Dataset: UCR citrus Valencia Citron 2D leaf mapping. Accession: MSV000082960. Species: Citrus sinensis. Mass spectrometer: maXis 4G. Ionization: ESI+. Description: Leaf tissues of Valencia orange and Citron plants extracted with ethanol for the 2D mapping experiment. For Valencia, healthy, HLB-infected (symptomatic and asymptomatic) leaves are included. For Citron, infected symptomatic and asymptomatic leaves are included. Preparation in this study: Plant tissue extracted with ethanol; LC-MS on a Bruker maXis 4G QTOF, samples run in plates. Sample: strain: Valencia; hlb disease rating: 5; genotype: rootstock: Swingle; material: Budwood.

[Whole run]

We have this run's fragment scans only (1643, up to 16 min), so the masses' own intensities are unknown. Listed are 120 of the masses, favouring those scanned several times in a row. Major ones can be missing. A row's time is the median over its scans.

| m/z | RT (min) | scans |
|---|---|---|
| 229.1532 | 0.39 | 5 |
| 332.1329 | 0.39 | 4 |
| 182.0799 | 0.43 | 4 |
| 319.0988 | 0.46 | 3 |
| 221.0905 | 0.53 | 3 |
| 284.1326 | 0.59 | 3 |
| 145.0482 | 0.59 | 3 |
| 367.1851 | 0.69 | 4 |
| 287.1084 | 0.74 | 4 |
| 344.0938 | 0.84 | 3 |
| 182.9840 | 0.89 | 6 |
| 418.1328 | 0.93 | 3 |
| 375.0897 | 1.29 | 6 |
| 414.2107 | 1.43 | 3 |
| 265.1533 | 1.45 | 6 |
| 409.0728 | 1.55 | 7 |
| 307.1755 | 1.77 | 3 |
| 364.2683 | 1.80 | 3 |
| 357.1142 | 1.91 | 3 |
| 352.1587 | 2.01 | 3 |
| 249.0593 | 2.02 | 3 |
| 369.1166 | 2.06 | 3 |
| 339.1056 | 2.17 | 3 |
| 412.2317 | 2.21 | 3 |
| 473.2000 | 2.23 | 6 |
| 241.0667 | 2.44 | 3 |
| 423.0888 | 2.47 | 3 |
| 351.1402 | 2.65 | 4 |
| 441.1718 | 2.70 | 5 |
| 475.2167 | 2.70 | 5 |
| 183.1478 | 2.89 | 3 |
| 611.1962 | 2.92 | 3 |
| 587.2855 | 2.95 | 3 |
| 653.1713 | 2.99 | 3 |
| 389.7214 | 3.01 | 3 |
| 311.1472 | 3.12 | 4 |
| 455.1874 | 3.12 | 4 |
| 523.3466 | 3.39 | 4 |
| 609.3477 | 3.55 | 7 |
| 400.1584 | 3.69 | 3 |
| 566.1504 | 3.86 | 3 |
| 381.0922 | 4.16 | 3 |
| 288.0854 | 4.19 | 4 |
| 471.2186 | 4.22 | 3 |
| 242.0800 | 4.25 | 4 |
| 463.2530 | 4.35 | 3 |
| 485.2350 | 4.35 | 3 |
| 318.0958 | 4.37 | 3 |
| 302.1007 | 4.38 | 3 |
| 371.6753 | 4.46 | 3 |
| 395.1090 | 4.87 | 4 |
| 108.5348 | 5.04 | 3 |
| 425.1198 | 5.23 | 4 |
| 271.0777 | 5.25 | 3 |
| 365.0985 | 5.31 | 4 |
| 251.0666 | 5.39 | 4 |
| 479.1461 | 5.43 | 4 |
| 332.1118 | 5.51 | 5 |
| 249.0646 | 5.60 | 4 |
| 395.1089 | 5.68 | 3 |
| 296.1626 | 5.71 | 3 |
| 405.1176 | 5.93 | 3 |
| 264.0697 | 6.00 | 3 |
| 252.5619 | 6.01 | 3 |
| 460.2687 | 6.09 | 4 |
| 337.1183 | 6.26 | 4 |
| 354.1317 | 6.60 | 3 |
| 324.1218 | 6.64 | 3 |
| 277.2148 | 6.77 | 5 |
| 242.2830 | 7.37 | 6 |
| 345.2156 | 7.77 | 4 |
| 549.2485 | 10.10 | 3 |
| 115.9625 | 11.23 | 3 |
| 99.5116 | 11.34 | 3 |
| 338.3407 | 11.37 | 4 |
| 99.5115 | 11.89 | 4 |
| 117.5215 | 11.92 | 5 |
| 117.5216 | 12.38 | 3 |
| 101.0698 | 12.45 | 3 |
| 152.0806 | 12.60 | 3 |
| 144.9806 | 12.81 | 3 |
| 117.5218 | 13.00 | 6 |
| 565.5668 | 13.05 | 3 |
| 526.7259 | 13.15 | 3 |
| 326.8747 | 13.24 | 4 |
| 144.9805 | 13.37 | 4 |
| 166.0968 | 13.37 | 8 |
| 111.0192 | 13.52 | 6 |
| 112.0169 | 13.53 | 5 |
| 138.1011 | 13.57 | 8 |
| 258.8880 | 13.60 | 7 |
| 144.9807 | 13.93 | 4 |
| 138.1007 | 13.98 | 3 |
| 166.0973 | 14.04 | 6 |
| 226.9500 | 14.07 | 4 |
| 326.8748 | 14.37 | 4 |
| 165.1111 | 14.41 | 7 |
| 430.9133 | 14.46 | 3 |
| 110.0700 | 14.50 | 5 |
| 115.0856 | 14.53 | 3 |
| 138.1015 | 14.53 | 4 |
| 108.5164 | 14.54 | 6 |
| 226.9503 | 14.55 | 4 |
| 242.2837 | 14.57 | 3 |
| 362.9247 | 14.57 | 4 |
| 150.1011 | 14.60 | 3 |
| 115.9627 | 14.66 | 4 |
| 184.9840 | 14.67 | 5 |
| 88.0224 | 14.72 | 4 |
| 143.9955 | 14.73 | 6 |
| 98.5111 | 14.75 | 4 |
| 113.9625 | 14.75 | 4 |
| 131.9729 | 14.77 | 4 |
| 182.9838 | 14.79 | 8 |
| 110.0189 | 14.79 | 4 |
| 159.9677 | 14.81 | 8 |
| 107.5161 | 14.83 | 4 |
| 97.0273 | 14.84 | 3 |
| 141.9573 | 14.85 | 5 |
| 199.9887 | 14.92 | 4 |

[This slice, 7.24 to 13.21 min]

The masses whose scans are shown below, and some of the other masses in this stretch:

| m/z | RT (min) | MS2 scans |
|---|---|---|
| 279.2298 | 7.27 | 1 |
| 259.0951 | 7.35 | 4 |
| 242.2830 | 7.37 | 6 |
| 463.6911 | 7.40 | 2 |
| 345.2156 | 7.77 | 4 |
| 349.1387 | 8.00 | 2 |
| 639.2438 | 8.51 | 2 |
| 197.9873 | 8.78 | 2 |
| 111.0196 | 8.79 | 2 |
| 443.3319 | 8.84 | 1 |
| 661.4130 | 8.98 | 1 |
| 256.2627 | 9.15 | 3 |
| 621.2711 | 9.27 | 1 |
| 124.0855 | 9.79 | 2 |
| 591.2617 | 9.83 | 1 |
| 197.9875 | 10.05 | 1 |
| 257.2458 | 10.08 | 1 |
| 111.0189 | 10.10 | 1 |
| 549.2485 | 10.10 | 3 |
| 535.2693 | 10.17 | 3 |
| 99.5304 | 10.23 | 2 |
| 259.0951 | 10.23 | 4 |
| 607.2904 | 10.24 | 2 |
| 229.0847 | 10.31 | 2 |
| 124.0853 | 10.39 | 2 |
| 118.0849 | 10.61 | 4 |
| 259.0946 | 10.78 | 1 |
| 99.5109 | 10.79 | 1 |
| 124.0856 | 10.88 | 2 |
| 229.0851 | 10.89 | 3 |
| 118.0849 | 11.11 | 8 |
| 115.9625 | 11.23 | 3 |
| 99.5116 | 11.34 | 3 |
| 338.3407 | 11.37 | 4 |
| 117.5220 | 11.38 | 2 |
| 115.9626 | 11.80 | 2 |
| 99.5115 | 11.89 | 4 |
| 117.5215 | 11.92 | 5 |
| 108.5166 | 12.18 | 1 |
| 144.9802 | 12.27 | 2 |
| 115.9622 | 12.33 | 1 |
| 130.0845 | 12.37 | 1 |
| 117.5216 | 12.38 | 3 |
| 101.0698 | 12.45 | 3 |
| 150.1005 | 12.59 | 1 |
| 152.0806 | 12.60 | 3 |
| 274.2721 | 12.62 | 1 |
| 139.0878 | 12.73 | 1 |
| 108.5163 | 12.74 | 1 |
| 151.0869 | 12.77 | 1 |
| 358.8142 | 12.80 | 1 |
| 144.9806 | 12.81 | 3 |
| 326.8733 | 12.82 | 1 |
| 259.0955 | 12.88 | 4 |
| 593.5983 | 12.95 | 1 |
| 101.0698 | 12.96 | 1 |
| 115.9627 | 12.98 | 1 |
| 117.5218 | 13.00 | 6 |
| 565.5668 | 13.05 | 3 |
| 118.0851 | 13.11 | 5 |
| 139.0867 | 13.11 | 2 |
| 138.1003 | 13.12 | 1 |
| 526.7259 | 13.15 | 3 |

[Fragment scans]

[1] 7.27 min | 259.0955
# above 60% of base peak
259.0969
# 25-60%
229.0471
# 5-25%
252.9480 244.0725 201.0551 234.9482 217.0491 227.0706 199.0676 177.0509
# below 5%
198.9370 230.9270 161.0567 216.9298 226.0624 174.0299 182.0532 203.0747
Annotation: Composition C15H15O4+; not identified further. (p = 0.98).
Peak assignments:
259.0969 C15H15O4+ precursor
229.0471 C13H9O4+
227.0706 C14H11O3+
217.0491 C12H9O4+
201.0551 C12H9O3+
161.0567 C10H9O2+
Candidates for C15H14O4 [M+H]+, with the chance of each:
5-Methoxyseselin, COc1cc2c(c3oc(=O)ccc13)C=CC(C)(C)O2: 10%
COc1c2c(c(OC)c3c(O)cccc13)C(=O)CC2: 6%
something else: 84%

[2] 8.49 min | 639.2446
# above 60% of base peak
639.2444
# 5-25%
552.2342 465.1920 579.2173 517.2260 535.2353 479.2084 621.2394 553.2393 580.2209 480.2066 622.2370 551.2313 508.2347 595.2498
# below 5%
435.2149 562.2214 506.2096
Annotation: Ion C35H35N4O8+, likely [M+H]+ of C35H34N4O8; structure open. (p = 0.90). Likely class: Tetrapyrroles and derivatives.
Peak assignments:
639.2444 C35H35N4O8+ precursor
595.2498 C34H35N4O6+
579.2173 C33H31N4O6+

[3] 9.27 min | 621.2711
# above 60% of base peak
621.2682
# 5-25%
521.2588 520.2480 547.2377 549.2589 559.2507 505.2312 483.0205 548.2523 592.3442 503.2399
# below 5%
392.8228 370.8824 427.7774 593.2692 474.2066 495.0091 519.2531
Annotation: Neutral losses: CO to 593.2692. No formula scored well. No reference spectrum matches.

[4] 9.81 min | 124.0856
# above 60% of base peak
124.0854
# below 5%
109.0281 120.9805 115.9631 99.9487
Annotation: Composition C6H10N3+; not identified further. This scan alone may not settle the call.

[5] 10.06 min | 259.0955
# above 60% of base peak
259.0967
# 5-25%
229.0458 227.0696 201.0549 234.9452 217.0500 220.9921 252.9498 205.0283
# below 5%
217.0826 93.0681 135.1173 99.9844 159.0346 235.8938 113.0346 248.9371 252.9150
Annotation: Ion formula probably C15H15O4+.

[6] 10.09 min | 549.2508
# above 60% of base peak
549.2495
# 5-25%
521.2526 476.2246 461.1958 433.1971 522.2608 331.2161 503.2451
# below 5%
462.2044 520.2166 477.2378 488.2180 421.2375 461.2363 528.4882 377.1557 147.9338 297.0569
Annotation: Neutral losses: CO to 521.2526, CH2O2 to 503.2451. No formula scored well. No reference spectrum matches.

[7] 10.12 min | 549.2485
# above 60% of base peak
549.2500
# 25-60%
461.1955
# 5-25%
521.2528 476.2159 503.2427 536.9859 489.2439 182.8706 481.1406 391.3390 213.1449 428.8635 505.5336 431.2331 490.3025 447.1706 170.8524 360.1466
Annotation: Neutral losses: CO to 521.2528, CH2O2 to 503.2427. Tentative formulas, best first: C33H33N4O4+, score 0.12. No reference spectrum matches.

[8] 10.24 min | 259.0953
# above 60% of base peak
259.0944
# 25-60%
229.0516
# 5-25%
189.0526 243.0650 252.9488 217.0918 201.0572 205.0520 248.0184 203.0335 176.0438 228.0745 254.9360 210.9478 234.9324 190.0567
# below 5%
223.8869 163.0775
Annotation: Ion formula probably C15H15O4+.

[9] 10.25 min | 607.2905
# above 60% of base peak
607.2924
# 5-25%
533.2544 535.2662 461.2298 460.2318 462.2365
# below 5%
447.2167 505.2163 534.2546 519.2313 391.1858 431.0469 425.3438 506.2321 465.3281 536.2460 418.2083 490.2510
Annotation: Ion C36H39N4O5+, likely [M+H]+ of C36H38N4O5; structure open. This scan alone may not settle the call. (p = 0.74).
Peak assignments:
607.2924 C36H39N4O5+ precursor
536.2460 C33H34N3O4+
535.2662 C33H35N4O3+
534.2546 C35H36NO4+
533.2544 C33H33N4O3+
519.2313 C32H31N4O3+
506.2321 C33H32NO4+
505.2163 C31H29N4O3+
461.2298 C30H29N4O+
460.2318 C31H30N3O+
418.2083 C25H28N3O3+

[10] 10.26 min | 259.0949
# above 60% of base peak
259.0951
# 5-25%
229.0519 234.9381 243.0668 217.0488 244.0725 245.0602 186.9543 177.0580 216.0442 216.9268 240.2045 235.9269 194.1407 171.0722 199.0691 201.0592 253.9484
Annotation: Ion formula probably C15H15O4+.

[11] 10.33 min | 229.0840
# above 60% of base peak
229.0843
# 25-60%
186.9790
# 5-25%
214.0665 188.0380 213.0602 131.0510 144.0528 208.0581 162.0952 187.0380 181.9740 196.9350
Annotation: Ion formula probably C14H13O3+. This scan alone may not settle the call.

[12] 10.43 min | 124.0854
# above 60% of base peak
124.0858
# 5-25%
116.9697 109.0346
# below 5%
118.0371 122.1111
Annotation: Composition C6H10N3+; not identified further. This scan alone may not settle the call.

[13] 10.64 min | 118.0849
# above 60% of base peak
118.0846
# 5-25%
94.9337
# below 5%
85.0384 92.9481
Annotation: Ion formula probably C5H12NO2+.

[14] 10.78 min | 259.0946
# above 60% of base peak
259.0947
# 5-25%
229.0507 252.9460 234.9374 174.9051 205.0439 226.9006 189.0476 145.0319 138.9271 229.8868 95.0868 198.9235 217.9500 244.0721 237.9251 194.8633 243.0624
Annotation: Composition C15H15O4+; not identified further. This scan alone may not settle the call.

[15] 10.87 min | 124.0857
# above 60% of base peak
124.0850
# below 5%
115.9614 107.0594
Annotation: Ion C6H10N3+, likely [M+H]+ of C6H9N3; structure open.

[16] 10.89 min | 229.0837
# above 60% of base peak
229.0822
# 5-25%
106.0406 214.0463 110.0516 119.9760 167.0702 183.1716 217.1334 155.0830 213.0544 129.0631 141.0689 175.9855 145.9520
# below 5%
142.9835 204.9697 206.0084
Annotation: Composition C14H13O3+; not identified further. This scan alone may not settle the call.

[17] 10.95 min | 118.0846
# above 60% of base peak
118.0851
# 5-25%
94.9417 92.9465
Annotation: Ion formula probably C5H12NO2+. This scan alone may not settle the call.

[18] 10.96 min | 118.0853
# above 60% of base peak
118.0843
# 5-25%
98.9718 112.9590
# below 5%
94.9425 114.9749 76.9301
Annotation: Ion formula probably C5H12NO2+.

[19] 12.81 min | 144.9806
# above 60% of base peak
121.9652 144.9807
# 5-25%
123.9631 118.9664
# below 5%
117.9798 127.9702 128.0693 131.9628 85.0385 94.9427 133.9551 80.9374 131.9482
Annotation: Reads as inorganic or metal-containing ion. (p = 0.80)

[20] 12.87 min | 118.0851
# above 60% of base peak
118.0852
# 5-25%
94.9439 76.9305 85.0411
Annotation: Ion formula probably C5H12NO2+.

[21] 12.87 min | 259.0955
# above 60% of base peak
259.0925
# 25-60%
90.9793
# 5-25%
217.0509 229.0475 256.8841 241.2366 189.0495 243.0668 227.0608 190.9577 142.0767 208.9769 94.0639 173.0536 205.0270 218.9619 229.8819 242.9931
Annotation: Composition C15H15O4+; not identified further. This scan alone may not settle the call.

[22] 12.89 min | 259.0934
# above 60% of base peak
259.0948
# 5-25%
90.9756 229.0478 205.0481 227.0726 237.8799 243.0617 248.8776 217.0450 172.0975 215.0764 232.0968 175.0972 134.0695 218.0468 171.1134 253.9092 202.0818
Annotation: Composition C15H15O4+; not identified further. This scan alone may not settle the call.

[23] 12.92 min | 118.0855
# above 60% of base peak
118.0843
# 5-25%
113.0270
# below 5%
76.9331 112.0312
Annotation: Ion formula probably C5H12NO2+.

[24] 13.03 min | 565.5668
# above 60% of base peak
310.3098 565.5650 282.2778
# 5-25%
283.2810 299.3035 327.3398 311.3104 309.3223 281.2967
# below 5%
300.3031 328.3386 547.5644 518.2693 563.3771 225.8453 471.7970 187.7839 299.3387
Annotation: Tentatively N-[2-(hexadecanoylamino)ethyl]octadecanamide, CCCCCCCCCCCCCCCCCC(=O)NCCNC(=O)CCCCCCCCCCCCCCC or a related isomer (C36H72N2O2, [M+H]+). This scan alone may not settle the call. (p = 0.69).
Peak assignments:
565.5650 C36H73N2O2+ precursor
310.3098 C20H40NO+
309.3223 C20H41N2+
299.3035 C18H39N2O+
282.2778 C18H36NO+

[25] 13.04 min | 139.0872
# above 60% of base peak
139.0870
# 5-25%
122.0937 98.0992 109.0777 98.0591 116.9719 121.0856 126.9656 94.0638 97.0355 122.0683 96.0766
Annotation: Ion formula probably C7H11N2O+. This scan alone may not settle the call.

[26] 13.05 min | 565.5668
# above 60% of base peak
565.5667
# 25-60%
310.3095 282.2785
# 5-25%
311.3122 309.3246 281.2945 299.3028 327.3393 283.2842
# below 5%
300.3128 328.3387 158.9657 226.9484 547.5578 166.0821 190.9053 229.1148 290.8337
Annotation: [M+H]+ of C36H72N2O2; probably N-[2-(hexadecanoylamino)ethyl]octadecanamide, CCCCCCCCCCCCCCCCCC(=O)NCCNC(=O)CCCCCCCCCCCCCCC or a near isomer. (p = 0.72).
Peak assignments:
565.5667 C36H73N2O2+ precursor
310.3095 C20H40NO+
309.3246 C20H41N2+
299.3028 C18H39N2O+
282.2785 C18H36NO+
281.2945 C18H37N2+

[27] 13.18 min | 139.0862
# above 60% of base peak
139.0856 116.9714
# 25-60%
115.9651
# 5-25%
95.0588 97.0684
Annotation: Ion formula probably C7H11N2O+. This scan alone may not settle the call.

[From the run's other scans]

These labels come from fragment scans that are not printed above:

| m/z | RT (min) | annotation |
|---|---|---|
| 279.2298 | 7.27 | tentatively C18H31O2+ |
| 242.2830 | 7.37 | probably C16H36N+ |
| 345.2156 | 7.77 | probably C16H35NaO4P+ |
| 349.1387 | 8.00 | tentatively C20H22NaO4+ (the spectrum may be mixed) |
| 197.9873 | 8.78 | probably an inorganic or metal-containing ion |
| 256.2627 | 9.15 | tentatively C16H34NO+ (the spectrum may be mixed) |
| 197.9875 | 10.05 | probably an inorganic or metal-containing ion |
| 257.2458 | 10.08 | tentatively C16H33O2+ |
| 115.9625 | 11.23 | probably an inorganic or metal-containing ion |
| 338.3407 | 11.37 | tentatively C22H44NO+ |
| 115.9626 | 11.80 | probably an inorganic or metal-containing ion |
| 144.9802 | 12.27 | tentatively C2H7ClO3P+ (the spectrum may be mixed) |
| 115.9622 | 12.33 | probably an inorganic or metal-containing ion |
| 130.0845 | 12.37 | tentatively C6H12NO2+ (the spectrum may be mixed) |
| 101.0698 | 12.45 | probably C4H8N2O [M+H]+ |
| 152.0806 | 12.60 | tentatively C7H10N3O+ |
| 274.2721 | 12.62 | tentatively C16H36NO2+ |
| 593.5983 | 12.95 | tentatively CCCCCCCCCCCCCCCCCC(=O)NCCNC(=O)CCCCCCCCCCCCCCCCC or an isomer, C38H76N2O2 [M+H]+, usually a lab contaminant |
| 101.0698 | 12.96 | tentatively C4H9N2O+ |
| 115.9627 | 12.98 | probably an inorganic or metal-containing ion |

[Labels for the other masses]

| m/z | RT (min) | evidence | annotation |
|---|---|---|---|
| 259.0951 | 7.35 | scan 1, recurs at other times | C15H15O4+ (perhaps background, or a peak's tail) |
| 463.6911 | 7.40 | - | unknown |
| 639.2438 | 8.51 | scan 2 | probably C35H34N4O8 [M+H]+ |
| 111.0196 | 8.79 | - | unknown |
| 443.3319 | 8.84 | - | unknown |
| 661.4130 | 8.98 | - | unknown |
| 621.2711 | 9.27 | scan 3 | unknown |
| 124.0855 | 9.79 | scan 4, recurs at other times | probably C6H10N3+ (perhaps background, or a peak's tail) |
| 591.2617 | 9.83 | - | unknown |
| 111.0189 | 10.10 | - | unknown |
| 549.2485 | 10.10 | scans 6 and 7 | unknown |
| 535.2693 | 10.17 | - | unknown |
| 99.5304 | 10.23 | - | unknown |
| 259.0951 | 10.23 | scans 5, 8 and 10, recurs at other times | tentatively C15H15O4+ (perhaps background, or a peak's tail) |
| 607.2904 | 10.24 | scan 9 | probably C36H38N4O5 [M+H]+ |
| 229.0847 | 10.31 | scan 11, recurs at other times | tentatively C14H13O3+ (perhaps background, or a peak's tail) |
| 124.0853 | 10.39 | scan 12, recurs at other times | probably C6H10N3+ (perhaps background, or a peak's tail) |
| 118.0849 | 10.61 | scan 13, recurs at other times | tentatively C5H12NO2+ (perhaps background, or a peak's tail) |
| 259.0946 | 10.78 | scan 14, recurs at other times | probably C15H15O4+ (perhaps background, or a peak's tail) |
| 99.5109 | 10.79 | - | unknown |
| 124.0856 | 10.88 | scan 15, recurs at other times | probably C6H9N3 [M+H]+ (perhaps background, or a peak's tail) |
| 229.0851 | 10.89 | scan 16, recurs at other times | probably C14H13O3+ (perhaps background, or a peak's tail) |
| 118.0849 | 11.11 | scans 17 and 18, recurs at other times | tentatively C5H12NO2+ (perhaps background, or a peak's tail) |
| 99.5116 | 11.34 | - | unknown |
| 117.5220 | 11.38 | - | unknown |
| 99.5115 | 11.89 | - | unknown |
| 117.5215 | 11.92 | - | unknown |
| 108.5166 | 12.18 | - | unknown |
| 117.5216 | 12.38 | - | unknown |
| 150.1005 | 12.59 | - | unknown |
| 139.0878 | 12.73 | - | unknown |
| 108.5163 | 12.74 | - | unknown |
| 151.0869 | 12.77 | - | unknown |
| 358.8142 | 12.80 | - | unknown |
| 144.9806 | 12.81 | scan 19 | probably an inorganic or metal-containing ion |
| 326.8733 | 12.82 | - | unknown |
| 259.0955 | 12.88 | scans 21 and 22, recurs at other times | probably C15H15O4+ (perhaps background, or a peak's tail) |
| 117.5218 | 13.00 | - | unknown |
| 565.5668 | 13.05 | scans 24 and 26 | likely N-[2-(hexadecanoylamino)ethyl]octadecanamide or an isomer, C36H72N2O2 [M+H]+, usually a lab contaminant |
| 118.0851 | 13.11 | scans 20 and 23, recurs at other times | tentatively C5H12NO2+ (perhaps background, or a peak's tail) |
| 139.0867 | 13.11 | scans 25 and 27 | tentatively C7H11N2O+ |
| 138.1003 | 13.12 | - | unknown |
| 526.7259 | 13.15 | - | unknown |